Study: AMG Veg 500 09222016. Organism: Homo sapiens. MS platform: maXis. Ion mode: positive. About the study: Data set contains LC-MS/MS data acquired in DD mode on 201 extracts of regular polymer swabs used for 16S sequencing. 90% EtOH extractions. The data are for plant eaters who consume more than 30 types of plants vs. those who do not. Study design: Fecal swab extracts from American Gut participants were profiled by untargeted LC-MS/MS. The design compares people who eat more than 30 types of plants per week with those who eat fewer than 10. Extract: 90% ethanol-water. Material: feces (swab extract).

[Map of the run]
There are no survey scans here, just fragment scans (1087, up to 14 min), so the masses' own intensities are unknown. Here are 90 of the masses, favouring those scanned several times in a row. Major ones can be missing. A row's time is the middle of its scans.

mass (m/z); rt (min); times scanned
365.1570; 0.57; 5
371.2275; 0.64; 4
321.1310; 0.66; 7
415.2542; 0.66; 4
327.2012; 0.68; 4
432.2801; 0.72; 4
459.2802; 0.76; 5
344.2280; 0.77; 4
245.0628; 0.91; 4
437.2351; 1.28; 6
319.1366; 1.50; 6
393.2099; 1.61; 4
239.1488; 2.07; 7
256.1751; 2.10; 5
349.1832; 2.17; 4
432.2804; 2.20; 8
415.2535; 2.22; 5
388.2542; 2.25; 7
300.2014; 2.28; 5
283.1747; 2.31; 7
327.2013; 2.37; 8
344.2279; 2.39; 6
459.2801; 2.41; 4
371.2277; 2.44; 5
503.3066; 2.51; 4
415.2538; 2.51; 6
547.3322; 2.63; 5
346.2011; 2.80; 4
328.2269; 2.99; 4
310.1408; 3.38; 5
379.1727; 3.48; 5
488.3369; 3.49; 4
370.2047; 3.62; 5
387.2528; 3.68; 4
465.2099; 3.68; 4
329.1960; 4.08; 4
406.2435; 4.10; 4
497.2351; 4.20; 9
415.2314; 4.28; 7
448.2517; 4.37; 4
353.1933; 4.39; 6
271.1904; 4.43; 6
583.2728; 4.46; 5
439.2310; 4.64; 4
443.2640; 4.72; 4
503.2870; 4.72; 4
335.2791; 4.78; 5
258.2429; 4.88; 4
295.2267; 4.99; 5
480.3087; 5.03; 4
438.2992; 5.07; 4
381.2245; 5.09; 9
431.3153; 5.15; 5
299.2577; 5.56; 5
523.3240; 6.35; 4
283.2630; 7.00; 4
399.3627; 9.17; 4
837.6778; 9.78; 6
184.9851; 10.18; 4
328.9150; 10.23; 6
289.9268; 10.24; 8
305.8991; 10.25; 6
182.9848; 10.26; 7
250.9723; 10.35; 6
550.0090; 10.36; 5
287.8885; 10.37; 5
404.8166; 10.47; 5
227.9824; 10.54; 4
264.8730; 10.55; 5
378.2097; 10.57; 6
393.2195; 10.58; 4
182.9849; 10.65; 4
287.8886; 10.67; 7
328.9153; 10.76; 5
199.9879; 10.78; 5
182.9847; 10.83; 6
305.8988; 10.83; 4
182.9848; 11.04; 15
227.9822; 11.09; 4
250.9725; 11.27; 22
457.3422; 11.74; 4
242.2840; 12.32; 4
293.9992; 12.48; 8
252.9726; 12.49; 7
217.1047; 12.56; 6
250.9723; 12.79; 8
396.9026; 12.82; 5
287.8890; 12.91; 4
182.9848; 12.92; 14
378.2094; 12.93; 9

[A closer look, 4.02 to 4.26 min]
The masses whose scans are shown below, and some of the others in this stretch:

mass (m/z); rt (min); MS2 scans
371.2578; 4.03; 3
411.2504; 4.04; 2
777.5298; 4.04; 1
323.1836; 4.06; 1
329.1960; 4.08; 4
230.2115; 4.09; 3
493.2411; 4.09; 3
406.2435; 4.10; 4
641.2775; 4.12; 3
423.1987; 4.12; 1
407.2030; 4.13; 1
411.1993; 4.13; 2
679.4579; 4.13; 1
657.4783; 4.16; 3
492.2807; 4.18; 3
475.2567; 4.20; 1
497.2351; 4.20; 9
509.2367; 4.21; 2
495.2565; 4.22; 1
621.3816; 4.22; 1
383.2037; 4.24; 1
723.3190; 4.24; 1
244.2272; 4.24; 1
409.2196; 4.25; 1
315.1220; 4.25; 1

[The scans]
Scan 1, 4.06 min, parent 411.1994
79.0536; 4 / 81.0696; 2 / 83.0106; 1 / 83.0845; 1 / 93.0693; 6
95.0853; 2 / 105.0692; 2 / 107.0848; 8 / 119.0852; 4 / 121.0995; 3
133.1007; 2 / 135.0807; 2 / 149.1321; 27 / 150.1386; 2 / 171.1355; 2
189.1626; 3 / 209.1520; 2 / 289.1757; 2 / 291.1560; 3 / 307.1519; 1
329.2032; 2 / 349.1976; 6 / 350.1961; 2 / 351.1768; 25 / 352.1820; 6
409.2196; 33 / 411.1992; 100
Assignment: Likely formula C19H32O8 ([M+Na]+, ion C19H32NaO8+).
Peak assignments:
  79.0536: C6H7+
  81.0696: C6H9+
  93.0693: C7H9+
  95.0853: C7H11+
  105.0692: C8H9+
  107.0848: C8H11+
  119.0852: C9H11+
  133.1007: C10H13+
  135.0807: C9H11O+
  149.1321: C11H17+
  189.1626: C14H21+
  209.1520: C13H21O2+
  289.1757: C16H26NaO3+
  291.1560: C15H24NaO4+
  349.1976: C18H30NaO5+ loss of CH2O3
  351.1768: C17H28NaO6+ loss of C2H4O2
  411.1992: C19H32NaO8+ (precursor)

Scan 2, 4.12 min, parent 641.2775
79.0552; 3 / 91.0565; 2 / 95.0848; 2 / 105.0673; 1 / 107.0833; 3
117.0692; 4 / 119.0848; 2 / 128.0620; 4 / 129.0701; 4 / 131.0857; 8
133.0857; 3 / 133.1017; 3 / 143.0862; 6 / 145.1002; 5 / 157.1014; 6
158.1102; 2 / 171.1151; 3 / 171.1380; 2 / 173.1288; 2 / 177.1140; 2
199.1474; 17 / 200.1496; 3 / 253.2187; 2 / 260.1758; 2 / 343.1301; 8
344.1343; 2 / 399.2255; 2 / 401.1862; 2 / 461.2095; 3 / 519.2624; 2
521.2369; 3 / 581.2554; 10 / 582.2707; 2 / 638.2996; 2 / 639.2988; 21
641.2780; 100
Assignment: Neutral losses: C2H4O2 to 581.2554. Fragments with one fitting formula: 145.1002 C11H13+, 133.0857 C6H13O3+, 119.0848 C9H11+, 117.0692 C9H9+, 95.0848 C7H11+.

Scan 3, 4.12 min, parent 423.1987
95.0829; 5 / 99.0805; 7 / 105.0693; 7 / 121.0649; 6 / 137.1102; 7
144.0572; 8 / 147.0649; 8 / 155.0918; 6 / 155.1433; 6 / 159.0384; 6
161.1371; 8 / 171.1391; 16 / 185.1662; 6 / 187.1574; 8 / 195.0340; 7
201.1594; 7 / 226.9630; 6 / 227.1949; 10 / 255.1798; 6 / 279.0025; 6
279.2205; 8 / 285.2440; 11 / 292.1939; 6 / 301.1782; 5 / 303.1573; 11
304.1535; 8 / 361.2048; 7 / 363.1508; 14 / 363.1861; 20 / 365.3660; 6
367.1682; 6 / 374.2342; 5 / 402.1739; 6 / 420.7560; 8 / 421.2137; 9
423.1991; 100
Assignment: Best ion formula, uncertain: C20H32NaO8+. A better scan would help confirm this.

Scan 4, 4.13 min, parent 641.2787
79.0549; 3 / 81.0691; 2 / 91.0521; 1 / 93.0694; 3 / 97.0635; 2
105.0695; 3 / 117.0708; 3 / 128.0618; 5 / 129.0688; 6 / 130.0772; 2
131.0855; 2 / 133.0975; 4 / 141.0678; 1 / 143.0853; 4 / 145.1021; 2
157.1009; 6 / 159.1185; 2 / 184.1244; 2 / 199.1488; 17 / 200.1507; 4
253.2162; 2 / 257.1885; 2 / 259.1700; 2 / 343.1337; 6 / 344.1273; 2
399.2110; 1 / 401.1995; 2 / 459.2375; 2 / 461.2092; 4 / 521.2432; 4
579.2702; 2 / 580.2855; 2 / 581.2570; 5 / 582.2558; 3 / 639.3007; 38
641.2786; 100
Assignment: Neutral losses: C2H4O2 to 581.2570. Fragments with one fitting formula: 157.1009 C12H13+, 143.0853 C11H11+, 131.0855 C10H11+, 129.0688 C10H9+, 105.0695 C8H9+, 93.0694 C7H9+.

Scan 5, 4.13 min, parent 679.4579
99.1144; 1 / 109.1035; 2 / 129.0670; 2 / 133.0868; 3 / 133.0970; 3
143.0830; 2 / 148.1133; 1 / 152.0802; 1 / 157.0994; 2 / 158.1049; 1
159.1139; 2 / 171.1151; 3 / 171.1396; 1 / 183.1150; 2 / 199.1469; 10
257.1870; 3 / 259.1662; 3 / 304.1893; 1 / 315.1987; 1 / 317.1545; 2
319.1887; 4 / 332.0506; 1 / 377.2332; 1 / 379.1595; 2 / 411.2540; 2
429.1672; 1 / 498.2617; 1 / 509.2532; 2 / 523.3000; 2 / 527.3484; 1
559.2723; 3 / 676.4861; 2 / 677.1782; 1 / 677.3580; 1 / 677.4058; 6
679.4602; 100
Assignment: Best ion formula, uncertain: C33H68NaO12+. Another ion of the same compound would help confirm this.

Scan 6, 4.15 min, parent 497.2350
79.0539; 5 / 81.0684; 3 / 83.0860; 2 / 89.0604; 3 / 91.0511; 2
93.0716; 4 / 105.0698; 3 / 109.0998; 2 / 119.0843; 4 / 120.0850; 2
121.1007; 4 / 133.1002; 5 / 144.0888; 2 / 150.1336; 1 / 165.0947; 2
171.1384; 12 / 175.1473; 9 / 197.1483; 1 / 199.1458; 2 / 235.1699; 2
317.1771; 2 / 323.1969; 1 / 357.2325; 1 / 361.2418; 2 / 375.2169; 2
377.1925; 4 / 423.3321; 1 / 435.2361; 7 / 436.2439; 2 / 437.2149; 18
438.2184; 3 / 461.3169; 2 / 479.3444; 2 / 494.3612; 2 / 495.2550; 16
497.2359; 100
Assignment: Best ion formula, uncertain: C23H38NaO10+.

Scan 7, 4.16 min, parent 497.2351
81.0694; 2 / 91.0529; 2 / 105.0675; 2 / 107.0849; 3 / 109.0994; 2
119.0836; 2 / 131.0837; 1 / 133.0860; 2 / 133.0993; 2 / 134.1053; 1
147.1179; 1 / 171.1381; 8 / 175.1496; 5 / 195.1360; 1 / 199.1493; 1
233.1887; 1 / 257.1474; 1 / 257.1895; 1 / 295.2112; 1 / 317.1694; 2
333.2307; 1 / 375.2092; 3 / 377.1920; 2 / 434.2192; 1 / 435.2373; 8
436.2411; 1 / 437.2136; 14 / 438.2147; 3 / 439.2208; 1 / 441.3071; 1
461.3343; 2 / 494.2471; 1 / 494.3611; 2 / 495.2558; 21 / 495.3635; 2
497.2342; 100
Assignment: Best ion formula, uncertain: C23H38NaO10+. Another ion of the same compound would help confirm this.

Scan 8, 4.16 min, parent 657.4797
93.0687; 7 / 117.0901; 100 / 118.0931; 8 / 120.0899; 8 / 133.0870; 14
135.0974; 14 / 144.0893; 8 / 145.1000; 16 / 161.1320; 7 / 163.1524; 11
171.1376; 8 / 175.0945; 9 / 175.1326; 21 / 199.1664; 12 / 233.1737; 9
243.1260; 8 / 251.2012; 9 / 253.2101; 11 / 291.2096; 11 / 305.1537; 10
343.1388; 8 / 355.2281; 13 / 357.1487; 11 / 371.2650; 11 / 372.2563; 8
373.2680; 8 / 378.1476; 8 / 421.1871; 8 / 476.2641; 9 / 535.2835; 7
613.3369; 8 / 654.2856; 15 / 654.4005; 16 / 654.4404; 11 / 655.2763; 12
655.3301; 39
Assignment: Best ion formula, uncertain: C33H69O12+. A better scan would help confirm this.

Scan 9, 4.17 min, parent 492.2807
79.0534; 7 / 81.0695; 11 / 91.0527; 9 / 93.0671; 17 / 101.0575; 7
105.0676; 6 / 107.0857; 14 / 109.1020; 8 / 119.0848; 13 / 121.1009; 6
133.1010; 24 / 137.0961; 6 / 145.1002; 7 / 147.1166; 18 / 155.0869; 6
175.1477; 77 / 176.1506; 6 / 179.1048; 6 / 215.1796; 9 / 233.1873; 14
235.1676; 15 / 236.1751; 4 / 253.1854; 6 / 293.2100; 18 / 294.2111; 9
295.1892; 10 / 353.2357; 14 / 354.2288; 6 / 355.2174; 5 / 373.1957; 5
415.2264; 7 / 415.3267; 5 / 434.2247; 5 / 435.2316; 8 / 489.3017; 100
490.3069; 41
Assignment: Best ion formula, uncertain: C23H42NO10+.
Peak assignments:
  79.0534: C6H7+
  81.0695: C6H9+
  107.0857: C8H11+
  119.0848: C9H11+
  121.1009: C9H13+
  133.1010: C10H13+
  137.0961: C9H13O+
  145.1002: C11H13+
  147.1166: C11H15+
  175.1477: C13H19+
  179.1048: C11H15O2+
  235.1676: C15H23O2+
  293.2100: C18H29O3+
  295.1892: C17H27O4+

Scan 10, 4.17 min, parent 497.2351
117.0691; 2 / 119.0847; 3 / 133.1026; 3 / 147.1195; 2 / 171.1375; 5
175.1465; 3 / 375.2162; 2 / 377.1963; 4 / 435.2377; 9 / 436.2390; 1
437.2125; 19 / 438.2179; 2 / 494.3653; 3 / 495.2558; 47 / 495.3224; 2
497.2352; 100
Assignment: Best ion formula, uncertain: C23H38NaO10+. Another ion of the same compound would help confirm this.

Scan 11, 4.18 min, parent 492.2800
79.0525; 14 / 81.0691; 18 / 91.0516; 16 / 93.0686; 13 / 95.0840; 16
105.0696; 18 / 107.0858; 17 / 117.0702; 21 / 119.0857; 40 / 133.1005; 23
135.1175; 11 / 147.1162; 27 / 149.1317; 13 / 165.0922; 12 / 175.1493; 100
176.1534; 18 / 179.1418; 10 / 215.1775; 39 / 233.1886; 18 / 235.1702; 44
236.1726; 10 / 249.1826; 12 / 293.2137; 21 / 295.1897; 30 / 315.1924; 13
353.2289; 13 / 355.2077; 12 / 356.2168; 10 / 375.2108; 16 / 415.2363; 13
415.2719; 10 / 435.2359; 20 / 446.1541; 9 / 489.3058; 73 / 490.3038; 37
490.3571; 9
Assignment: Best ion formula, uncertain: C23H42NO10+.

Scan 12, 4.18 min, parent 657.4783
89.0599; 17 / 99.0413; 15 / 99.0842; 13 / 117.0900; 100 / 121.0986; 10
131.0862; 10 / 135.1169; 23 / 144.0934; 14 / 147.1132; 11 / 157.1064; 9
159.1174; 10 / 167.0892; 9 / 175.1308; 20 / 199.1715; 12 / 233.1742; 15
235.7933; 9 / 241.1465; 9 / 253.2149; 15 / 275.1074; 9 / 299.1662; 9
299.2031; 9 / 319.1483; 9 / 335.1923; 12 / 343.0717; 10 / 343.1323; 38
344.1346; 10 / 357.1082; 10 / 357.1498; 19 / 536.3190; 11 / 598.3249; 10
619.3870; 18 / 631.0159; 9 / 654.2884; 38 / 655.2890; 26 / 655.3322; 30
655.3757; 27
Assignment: Best ion formula, uncertain: C33H69O12+. A better scan would help confirm this.

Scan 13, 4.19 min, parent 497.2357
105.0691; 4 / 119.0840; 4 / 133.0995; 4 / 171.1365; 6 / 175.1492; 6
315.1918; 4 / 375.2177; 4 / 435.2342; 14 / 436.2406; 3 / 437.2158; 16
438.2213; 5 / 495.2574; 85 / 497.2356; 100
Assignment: Best ion formula, uncertain: C23H38NaO10+.

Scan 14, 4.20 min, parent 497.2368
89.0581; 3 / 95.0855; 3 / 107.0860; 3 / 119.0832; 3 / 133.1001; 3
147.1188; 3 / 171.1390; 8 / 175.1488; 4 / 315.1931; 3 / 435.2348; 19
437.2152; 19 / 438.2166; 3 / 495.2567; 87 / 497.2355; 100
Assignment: Best ion formula, uncertain: C23H38NaO10+. Another ion of the same compound would help confirm this.

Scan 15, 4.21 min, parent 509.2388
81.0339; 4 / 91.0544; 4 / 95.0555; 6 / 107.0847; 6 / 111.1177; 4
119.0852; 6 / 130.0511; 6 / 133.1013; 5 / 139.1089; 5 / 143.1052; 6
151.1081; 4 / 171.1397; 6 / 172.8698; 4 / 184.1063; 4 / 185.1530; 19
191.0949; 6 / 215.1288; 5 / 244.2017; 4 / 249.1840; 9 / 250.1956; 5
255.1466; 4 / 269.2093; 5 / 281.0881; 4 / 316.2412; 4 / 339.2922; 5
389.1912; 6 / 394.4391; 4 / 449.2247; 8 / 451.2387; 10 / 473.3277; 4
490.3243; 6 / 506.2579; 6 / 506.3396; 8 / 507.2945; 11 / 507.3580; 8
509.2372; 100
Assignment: Fragments with one fitting formula: 119.0852 C9H11+, 107.0847 C8H11+.

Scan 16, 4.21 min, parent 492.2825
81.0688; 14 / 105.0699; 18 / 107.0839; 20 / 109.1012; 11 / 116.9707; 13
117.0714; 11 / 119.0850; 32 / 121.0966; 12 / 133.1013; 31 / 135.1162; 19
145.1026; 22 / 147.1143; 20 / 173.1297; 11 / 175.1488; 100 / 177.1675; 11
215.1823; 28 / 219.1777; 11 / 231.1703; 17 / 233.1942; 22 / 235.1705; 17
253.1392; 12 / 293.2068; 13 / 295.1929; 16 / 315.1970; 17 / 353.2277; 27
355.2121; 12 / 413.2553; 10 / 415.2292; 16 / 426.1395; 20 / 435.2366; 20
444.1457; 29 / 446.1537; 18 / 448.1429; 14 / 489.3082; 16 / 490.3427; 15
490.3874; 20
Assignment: Best ion formula, uncertain: C30H36F2N3O+.

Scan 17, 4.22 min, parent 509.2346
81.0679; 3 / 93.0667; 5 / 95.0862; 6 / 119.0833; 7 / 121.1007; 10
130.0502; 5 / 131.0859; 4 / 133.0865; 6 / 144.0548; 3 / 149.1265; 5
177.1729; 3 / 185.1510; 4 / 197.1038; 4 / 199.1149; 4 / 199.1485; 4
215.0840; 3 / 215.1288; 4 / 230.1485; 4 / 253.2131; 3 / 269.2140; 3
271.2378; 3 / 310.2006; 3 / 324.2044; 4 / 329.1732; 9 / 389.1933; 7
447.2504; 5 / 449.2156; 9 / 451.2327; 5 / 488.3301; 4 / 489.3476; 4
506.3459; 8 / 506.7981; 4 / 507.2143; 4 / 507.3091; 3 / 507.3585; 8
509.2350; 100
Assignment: Best ion formula, uncertain: C24H38NaO10+.

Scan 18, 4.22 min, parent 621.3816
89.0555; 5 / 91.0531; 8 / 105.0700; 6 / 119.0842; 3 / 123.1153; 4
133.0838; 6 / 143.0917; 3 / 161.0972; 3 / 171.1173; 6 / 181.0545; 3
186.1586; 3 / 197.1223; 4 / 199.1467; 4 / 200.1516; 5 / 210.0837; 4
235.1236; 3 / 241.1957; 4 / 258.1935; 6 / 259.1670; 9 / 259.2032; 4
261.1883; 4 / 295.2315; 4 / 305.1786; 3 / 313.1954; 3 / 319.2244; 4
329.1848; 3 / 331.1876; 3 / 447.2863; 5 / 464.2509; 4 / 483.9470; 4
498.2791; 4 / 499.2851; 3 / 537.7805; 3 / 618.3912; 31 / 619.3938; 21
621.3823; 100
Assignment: Fragments with one fitting formula: 143.0917 C5H11N4O+, 105.0700 C8H9+, 91.0531 C7H7+.

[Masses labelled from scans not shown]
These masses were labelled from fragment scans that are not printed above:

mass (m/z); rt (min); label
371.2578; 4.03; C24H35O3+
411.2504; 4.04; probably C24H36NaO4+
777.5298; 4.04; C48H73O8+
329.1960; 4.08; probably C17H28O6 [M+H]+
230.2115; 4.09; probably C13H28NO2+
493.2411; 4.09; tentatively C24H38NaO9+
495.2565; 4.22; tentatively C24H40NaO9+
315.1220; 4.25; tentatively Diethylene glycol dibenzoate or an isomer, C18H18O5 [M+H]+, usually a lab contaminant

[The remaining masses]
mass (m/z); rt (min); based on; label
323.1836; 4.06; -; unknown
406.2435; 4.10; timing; probably [M+NH4]+ of the molecule that gives 411.1993 (C19H32O8)
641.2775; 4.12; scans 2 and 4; unknown
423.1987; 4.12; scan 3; tentatively C20H32NaO8+
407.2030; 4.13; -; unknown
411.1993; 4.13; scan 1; probably C19H32O8 [M+Na]+
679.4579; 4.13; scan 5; tentatively C33H68NaO12+
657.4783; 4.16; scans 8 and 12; tentatively C33H69O12+
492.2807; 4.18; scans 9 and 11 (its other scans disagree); tentatively C23H42NO10+
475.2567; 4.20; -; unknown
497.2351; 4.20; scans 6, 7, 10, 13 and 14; tentatively C23H38NaO10+
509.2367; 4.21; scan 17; tentatively C24H38NaO10+
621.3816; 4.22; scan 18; unknown
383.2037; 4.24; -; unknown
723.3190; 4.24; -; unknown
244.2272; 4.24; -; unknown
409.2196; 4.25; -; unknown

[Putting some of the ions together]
- At 4.13 min, 2 masses probably come from one molecule, C19H32O8: 411.1993 [M+Na]+ and 406.2435 [M+NH4]+.